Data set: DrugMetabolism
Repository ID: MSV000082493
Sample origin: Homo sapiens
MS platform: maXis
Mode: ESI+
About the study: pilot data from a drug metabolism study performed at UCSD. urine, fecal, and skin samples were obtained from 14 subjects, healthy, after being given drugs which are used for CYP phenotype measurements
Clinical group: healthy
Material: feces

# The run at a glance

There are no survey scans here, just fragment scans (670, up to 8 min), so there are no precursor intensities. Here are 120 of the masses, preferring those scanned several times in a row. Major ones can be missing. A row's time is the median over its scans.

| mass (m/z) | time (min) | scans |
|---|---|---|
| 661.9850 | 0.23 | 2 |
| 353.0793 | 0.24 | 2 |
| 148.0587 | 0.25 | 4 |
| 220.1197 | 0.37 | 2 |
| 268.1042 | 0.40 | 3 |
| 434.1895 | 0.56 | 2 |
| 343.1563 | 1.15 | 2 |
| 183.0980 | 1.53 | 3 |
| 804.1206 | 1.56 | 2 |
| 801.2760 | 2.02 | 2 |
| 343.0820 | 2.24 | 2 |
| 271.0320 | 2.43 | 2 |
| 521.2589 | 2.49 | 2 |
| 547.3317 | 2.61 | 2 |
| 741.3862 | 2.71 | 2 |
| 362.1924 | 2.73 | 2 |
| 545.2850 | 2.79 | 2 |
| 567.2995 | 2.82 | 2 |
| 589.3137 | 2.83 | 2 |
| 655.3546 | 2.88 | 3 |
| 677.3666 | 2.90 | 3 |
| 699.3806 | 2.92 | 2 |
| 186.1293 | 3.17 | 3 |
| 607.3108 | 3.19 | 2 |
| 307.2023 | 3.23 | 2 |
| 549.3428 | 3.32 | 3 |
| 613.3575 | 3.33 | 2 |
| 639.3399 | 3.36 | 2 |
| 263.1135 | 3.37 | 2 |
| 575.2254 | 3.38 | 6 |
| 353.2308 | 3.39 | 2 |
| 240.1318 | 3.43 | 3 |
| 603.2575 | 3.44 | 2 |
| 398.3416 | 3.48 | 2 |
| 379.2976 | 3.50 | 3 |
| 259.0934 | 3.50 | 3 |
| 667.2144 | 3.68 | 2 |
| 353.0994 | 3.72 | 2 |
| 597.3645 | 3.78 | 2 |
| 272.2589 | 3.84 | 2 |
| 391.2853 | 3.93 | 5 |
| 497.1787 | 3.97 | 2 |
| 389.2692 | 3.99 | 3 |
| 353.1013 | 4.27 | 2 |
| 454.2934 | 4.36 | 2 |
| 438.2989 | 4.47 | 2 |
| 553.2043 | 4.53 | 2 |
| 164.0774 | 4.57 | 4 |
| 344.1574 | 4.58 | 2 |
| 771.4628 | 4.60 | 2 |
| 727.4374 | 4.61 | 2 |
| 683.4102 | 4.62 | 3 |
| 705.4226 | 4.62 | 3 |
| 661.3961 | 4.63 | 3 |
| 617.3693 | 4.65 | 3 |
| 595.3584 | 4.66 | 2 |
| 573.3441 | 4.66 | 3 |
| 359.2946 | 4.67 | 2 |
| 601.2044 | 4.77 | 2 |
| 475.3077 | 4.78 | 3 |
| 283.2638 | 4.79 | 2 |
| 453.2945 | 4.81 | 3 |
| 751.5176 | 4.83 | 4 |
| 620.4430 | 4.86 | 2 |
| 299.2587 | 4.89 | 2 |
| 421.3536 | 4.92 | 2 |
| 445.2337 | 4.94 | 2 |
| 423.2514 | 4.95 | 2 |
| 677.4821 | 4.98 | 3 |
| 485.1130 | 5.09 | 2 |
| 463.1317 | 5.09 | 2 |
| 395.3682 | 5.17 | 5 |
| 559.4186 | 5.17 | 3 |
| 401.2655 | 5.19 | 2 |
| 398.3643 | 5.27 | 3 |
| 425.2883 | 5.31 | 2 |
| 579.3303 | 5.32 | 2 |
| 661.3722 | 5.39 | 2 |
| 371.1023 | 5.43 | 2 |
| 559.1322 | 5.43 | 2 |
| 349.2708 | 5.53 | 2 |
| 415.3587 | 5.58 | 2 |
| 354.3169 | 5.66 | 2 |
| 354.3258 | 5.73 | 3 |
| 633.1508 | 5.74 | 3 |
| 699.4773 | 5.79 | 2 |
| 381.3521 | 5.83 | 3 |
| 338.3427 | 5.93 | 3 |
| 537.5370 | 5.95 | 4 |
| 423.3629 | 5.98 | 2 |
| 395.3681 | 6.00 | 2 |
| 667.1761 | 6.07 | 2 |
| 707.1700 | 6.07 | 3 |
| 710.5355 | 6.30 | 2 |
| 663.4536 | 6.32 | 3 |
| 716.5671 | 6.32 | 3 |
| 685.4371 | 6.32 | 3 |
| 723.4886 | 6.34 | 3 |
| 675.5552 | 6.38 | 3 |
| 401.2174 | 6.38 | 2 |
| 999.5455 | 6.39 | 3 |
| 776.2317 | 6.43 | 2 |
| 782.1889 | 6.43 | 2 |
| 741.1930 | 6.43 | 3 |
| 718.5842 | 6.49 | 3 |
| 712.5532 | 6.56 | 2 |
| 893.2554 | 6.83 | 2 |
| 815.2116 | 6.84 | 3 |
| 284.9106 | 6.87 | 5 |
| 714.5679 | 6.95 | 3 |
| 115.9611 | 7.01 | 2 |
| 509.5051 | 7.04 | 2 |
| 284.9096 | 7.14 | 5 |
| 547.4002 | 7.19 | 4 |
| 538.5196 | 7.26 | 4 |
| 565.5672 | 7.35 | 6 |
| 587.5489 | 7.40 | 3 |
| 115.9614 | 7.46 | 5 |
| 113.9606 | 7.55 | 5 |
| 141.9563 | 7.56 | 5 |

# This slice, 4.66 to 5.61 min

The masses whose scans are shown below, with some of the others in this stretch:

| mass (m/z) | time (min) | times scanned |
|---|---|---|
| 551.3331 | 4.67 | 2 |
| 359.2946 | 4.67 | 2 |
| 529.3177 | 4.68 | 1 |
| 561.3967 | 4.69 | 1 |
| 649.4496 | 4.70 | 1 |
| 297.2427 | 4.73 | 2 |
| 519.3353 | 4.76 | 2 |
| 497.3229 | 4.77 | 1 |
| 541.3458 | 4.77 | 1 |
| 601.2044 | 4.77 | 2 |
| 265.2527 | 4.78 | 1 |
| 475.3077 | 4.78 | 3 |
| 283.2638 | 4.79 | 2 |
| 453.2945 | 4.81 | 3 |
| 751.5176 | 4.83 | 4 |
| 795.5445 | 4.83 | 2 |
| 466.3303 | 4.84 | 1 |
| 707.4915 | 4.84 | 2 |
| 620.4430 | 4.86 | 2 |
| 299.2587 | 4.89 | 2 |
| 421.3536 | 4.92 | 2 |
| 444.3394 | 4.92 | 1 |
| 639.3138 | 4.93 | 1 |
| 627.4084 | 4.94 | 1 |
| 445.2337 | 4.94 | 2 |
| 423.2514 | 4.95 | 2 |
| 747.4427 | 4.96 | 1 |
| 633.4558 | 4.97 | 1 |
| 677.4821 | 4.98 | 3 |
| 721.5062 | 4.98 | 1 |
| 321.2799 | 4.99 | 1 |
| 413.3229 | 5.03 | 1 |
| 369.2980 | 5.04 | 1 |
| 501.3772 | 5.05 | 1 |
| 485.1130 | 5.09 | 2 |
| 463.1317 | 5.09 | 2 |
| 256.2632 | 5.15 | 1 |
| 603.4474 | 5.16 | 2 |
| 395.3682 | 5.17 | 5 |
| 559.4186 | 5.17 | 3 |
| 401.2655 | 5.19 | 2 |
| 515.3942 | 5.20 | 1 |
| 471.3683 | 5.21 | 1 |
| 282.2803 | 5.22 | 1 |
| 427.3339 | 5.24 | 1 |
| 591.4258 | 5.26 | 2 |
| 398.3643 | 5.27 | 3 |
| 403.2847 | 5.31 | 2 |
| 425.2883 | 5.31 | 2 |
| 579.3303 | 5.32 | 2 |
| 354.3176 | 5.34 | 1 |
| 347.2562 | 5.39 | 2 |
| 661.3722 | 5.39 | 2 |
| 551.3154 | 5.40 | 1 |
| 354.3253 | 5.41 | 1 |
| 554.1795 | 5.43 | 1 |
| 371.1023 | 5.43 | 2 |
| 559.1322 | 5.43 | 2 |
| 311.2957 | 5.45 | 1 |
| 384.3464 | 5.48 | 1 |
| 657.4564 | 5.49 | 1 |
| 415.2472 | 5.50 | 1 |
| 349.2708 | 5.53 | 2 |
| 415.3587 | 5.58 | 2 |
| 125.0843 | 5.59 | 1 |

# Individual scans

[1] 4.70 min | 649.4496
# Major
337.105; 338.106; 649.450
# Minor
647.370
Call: Tentative composition C32H66NaO11+. This ion alone may not settle the call.

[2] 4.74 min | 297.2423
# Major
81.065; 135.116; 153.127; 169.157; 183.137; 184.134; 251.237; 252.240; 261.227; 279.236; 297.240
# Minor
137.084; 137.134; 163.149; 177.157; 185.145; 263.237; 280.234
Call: Ion C18H33O3+, likely [M+H]+ of C18H32O3; structure open. Estimated probability 0.82.
Annotated peaks: 297.240 = C18H33O3+ (precursor); 251.237 = C17H31O+ (loss of CH2O2); 183.137 = C11H19O2+ (loss of C7H14O); 169.157 = C11H21O+ (loss of C7H12O2); 163.149 = C12H19+ (loss of C6H14O3); 153.127 = C10H17O+ (loss of C8H16O2); 135.116 = C10H15+ (loss of C8H18O3)

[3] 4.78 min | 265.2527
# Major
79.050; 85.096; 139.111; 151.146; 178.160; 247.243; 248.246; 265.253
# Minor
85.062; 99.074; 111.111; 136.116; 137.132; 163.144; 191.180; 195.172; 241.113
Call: Composition C18H33O+; not identified further. This scan alone may not settle the call.

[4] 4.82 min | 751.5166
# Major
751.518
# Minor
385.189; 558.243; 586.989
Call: Tentative composition C37H76NaO13+. This ion alone may not settle the call.

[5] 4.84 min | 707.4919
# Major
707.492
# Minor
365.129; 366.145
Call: Tentative composition C35H72NaO12+. This ion alone may not settle the call.

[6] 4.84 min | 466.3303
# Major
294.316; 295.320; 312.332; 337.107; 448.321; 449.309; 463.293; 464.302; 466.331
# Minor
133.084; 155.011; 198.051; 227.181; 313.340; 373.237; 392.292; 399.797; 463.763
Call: A weak lead: LPE O-18:1, C23H48NO6P, [M+H]+. Estimated probability 0.58.
Annotated peaks: 466.331 = C23H49NO6P+ (precursor); 448.321 = C23H47NO5P+ (loss of H2O); 392.292 = C20H43NO4P+ (loss of C3H6O2); 294.316 = C20H40N+ (loss of C3H9O6P); 227.181 = C17H23+; 198.051 = C5H13NO5P+

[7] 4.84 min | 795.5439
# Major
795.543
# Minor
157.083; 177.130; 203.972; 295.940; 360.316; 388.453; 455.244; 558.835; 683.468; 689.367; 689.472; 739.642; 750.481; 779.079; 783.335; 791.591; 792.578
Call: Tentative composition C39H80NaO14+. This ion alone may not settle the call.

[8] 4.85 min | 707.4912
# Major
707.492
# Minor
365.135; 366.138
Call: Tentative composition C35H72NaO12+. This ion alone may not settle the call.

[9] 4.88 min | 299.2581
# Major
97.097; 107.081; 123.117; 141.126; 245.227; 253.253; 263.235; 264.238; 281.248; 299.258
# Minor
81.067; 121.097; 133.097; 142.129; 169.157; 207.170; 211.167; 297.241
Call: Ion C18H35O3+, likely [M+H]+ of C18H34O3; structure open. Estimated probability 0.83.
Possible structures for C18H34O3 [M+H]+ (probability): 10-Oxooctadecanoic acid, CCCCCCCCC(=O)CCCCCCCCC(=O)O (0.13); FA 18:1+1O, CCCCCCCCC1OC1CCCCCCCC(=O)O (0.05); other (0.82)
Annotated peaks: 299.258 = C18H35O3+ (precursor); 281.248 = C18H33O2+ (loss of H2O); 263.235 = C18H31O+ (loss of 2 H2O); 253.253 = C17H33O+ (loss of CH2O2); 245.227 = C18H29+ (loss of 3 H2O); 211.167 = C13H23O2+ (loss of C5H12O); 169.157 = C11H21O+ (loss of C7H14O2); 141.126 = C9H17O+ (loss of C9H18O2); 123.117 = C9H15+ (loss of C9H20O3)

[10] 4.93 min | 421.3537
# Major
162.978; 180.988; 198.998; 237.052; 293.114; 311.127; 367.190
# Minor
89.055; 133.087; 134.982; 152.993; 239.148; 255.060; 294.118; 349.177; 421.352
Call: Composition C23H49O6+; not identified further. This scan alone may not settle the call. Some main peaks are unassigned, so the spectrum may be mixed.

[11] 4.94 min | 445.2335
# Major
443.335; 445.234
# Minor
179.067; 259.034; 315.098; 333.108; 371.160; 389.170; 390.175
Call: Tentative composition C20H39NaO7P+.

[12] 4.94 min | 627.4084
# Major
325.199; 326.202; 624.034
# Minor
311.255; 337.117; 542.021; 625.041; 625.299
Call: Tentative composition C32H60NaO10+. Estimated probability 0.87.

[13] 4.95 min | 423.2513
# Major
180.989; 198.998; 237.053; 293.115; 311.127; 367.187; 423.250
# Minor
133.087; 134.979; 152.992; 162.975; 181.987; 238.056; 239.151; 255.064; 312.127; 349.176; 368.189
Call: [M+H]+ of C20H39O7P, probably dibutyl 2-dibutoxyphosphorylbutanedioate, CCCCOC(=O)CC(C(=O)OCCCC)P(=O)(OCCCC)OCCCC. Estimated probability 0.76.
Possible structures for C20H39O7P [M+H]+ (probability): dibutyl 2-dibutoxyphosphorylbutanedioate, CCCCOC(=O)CC(C(=O)OCCCC)P(=O)(OCCCC)OCCCC (0.76); other (0.24)
Annotated peaks: 423.250 = C20H40O7P+ (precursor); 367.187 = C16H32O7P+ (loss of C4H8); 349.176 = C16H30O6P+ (loss of C4H10O); 311.127 = C12H24O7P+ (loss of C8H16); 293.115 = C12H22O6P+ (loss of C8H18O); 255.064 = C8H16O7P+ (loss of C12H24); 237.053 = C8H14O6P+ (loss of C12H26O); 198.998 = C4H8O7P+; 180.989 = C4H6O6P+

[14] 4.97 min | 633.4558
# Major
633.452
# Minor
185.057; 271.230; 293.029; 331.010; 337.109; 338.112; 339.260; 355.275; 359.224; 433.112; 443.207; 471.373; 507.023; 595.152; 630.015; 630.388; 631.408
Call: Tentative composition C32H66NaO10+. This ion alone may not settle the call.

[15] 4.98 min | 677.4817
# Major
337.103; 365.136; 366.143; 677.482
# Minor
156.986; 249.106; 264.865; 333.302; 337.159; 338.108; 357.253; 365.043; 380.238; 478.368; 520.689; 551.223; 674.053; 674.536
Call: Tentative composition C34H70NaO11+. This ion alone may not settle the call.

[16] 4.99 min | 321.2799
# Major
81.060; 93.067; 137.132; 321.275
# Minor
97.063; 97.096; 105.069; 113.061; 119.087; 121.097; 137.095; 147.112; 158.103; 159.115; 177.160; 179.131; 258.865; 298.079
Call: Tentative composition C21H37O2+. This scan alone may not settle the call.

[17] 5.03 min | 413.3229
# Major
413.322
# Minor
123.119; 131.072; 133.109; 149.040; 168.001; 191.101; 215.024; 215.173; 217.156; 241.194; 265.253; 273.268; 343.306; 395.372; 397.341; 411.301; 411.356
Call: Tentative composition C22H46NaO5+. This ion alone may not settle the call.

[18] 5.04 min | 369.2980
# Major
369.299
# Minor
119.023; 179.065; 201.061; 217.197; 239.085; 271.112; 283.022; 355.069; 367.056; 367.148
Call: Tentative composition C22H41O4+. This scan alone may not settle the call.

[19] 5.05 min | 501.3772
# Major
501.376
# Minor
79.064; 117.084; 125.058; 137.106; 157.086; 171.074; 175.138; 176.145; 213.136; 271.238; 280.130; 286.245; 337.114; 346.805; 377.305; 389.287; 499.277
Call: Tentative composition C26H54NaO7+. This ion alone may not settle the call.

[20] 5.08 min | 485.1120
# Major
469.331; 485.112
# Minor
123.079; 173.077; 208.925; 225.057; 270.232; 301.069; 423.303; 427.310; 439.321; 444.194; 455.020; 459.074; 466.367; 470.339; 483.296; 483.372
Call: Tentative composition C23H21F3N2NaO3S+. This ion alone may not settle the call.

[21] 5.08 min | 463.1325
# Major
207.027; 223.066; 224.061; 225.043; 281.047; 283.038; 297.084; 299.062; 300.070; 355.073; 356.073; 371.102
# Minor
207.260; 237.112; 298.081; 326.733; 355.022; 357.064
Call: Likely siloxane background ion. Estimated probability 0.71.

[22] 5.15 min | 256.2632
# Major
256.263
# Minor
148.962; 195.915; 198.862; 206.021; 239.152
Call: Tentative composition C16H34NO+.

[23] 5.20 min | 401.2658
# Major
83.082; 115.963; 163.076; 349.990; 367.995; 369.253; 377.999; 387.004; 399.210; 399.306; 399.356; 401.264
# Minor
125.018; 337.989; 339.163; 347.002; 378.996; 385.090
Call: Tentative composition C23H38NaO4+. This ion alone may not settle the call. Some main peaks are unassigned, so the spectrum may be mixed.

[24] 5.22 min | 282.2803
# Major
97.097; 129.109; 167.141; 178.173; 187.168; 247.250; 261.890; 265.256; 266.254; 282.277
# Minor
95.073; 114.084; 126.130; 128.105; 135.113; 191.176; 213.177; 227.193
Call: Composition C18H36NO+; not identified further. This scan alone may not settle the call.

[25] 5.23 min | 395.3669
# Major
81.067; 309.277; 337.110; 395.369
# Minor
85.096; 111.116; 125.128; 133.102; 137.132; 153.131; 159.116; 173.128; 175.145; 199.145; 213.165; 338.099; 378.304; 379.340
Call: Tentative composition C29H47+. This scan alone may not settle the call.

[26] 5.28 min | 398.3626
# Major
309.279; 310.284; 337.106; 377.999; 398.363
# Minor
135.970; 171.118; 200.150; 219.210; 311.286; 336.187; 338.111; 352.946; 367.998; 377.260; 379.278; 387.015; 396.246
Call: Tentative composition C24H48NO3+.

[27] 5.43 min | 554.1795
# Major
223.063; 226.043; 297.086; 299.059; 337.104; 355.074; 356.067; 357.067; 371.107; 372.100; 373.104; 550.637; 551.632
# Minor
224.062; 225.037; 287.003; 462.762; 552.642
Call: Likely siloxane background ion. Estimated probability 0.95.

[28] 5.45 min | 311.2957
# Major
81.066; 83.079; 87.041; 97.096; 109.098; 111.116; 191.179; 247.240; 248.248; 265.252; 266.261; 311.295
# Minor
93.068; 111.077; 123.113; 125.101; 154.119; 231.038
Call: Ion C20H39O2+, likely [M+H]+ of C20H38O2; structure open. Estimated probability 0.86. Class: Fatty Acyls.
Annotated peaks: 311.295 = C20H39O2+ (precursor); 265.252 = C18H33O+ (loss of C2H6O); 247.240 = C18H31+; 111.116 = C8H15+; 93.068 = C7H9+

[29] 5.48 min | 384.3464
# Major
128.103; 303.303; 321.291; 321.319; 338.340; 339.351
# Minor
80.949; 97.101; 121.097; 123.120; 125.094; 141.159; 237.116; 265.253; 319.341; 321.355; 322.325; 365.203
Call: Ion C23H46NO3+, likely [M+H]+ of C23H45NO3; structure open. Estimated probability 0.71.
Annotated peaks: 338.340 = C22H44NO+ (loss of CH2O2); 303.303 = C22H39+; 265.253 = C18H33O+ (loss of C5H13NO2); 125.094 = C8H13O+; 97.101 = C7H13+

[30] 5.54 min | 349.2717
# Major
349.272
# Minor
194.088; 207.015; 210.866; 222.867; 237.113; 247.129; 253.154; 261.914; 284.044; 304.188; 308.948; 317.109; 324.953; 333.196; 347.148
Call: Tentative composition C22H37O3+. This scan alone may not settle the call.

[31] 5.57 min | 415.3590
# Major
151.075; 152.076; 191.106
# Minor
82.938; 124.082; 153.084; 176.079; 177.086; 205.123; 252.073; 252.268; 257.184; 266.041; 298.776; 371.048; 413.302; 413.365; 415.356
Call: Tentative composition C28H47O2+. This scan alone may not settle the call. Estimated probability 0.75.
Possible structures for C28H46O2 [M+H]+ (probability): CC(C)=CCCC(C)CCCC(C)CCCC1(C)CCc2cc(O)c(C)c(C)c2O1 (0.10); CC(=CCCC1(C)CCc2cc(O)c(C)c(C)c2O1)CCCC(C)CCCC(C)C (0.09); CC(=CCCC1(C)CCc2c(C)c(O)cc(C)c2O1)CCCC(C)CCCC(C)C (0.08); CC(C)=CCCC(C)CCCC(C)CCCC1(C)CCc2c(C)c(O)cc(C)c2O1 (0.08); CC(=CCCC(C)CCCC1(C)CCc2cc(O)c(C)c(C)c2O1)CCCC(C)C (0.08); other (0.57)
Annotated peaks: 415.356 = C28H47O2+ (precursor); 205.123 = C13H17O2+; 191.106 = C12H15O2+; 151.075 = C9H11O2+

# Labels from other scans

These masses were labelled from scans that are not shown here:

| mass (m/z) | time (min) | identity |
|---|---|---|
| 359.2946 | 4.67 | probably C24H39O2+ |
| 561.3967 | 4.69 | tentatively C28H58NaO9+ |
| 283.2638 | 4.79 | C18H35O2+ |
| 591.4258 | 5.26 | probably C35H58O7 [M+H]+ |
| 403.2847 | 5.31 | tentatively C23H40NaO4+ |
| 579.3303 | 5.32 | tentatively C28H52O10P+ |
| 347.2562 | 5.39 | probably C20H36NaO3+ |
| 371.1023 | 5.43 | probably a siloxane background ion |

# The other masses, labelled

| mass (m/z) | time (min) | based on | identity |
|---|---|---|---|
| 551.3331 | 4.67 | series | probably a PEG-type polymer or detergent, in a series with steps of C2H4O |
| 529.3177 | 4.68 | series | probably a PEG-type polymer or detergent, in a series with steps of C2H4O |
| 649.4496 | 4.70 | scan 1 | tentatively C32H66NaO11+ |
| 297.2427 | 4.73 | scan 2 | probably C18H32O3 [M+H]+ |
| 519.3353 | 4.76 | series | probably a PEG-type polymer or detergent, in a series with steps of C2H4O |
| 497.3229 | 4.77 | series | probably a PEG-type polymer or detergent, in a series with steps of C2H4O |
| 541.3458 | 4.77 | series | probably a PEG-type polymer or detergent, in a series with steps of C2H4O |
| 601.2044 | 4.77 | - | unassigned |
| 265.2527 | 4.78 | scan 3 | probably C18H33O+ |
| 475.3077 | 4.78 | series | probably a PEG-type polymer or detergent, in a series with steps of C2H4O |
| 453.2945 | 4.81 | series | probably a PEG-type polymer or detergent, in a series with steps of C2H4O |
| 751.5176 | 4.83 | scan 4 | tentatively C37H76NaO13+ |
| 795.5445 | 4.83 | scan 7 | tentatively C39H80NaO14+ |
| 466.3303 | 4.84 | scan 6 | tentatively LPE O-18:1, C23H48NO6P [M+H]+ |
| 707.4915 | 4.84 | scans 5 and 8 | tentatively C35H72NaO12+ |
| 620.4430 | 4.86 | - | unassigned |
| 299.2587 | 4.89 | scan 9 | probably C18H34O3 [M+H]+ |
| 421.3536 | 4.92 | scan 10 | probably C23H49O6+ (the spectrum may be mixed) |
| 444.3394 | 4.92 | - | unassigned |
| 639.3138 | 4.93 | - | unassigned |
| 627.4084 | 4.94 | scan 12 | tentatively C32H60NaO10+ |
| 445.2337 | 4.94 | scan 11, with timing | probably [M+Na]+ of the molecule that gives 423.2514 (likely dibutyl 2-dibutoxyphosphorylbutanedioate), usually a lab contaminant |
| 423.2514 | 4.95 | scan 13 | likely dibutyl 2-dibutoxyphosphorylbutanedioate, C20H39O7P [M+H]+, usually a lab contaminant |
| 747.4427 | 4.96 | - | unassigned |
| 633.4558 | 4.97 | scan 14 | tentatively C32H66NaO10+ |
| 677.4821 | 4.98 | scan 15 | tentatively C34H70NaO11+ |
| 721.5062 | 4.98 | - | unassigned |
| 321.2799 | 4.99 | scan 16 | tentatively C21H37O2+ |
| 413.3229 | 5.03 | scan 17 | tentatively C22H46NaO5+ |
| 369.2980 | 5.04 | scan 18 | tentatively C22H41O4+ |
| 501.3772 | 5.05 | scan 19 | tentatively C26H54NaO7+ |
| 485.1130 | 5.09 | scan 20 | tentatively C23H21F3N2NaO3S+ |
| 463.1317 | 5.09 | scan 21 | probably a siloxane background ion |
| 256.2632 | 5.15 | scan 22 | tentatively C16H34NO+ |
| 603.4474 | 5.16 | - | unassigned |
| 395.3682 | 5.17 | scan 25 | tentatively C29H47+ |
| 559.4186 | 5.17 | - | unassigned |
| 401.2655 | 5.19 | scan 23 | tentatively C23H38NaO4+ (the spectrum may be mixed) |
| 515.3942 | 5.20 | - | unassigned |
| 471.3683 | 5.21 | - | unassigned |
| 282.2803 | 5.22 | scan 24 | probably C18H36NO+ |
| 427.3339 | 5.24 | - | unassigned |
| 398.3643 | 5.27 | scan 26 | tentatively C24H48NO3+ |
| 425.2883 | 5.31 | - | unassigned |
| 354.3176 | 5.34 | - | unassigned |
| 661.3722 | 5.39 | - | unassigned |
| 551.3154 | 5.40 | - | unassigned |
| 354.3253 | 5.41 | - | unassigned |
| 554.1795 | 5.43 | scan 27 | probably a siloxane background ion |
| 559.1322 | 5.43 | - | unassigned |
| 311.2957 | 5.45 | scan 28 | probably C20H38O2 [M+H]+ |
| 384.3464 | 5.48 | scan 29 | probably C23H45NO3 [M+H]+ |
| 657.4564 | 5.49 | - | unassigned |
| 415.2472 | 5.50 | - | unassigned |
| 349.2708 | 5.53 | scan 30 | tentatively C22H37O3+ |
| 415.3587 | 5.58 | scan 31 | tentatively C28H47O2+ |
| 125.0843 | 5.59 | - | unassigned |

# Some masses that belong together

- At 4.95 min, 2 masses probably come from one molecule, likely dibutyl 2-dibutoxyphosphorylbutanedioate (C20H39O7P), usually a lab contaminant: 423.2514 [M+H]+ and 445.2337 [M+Na]+.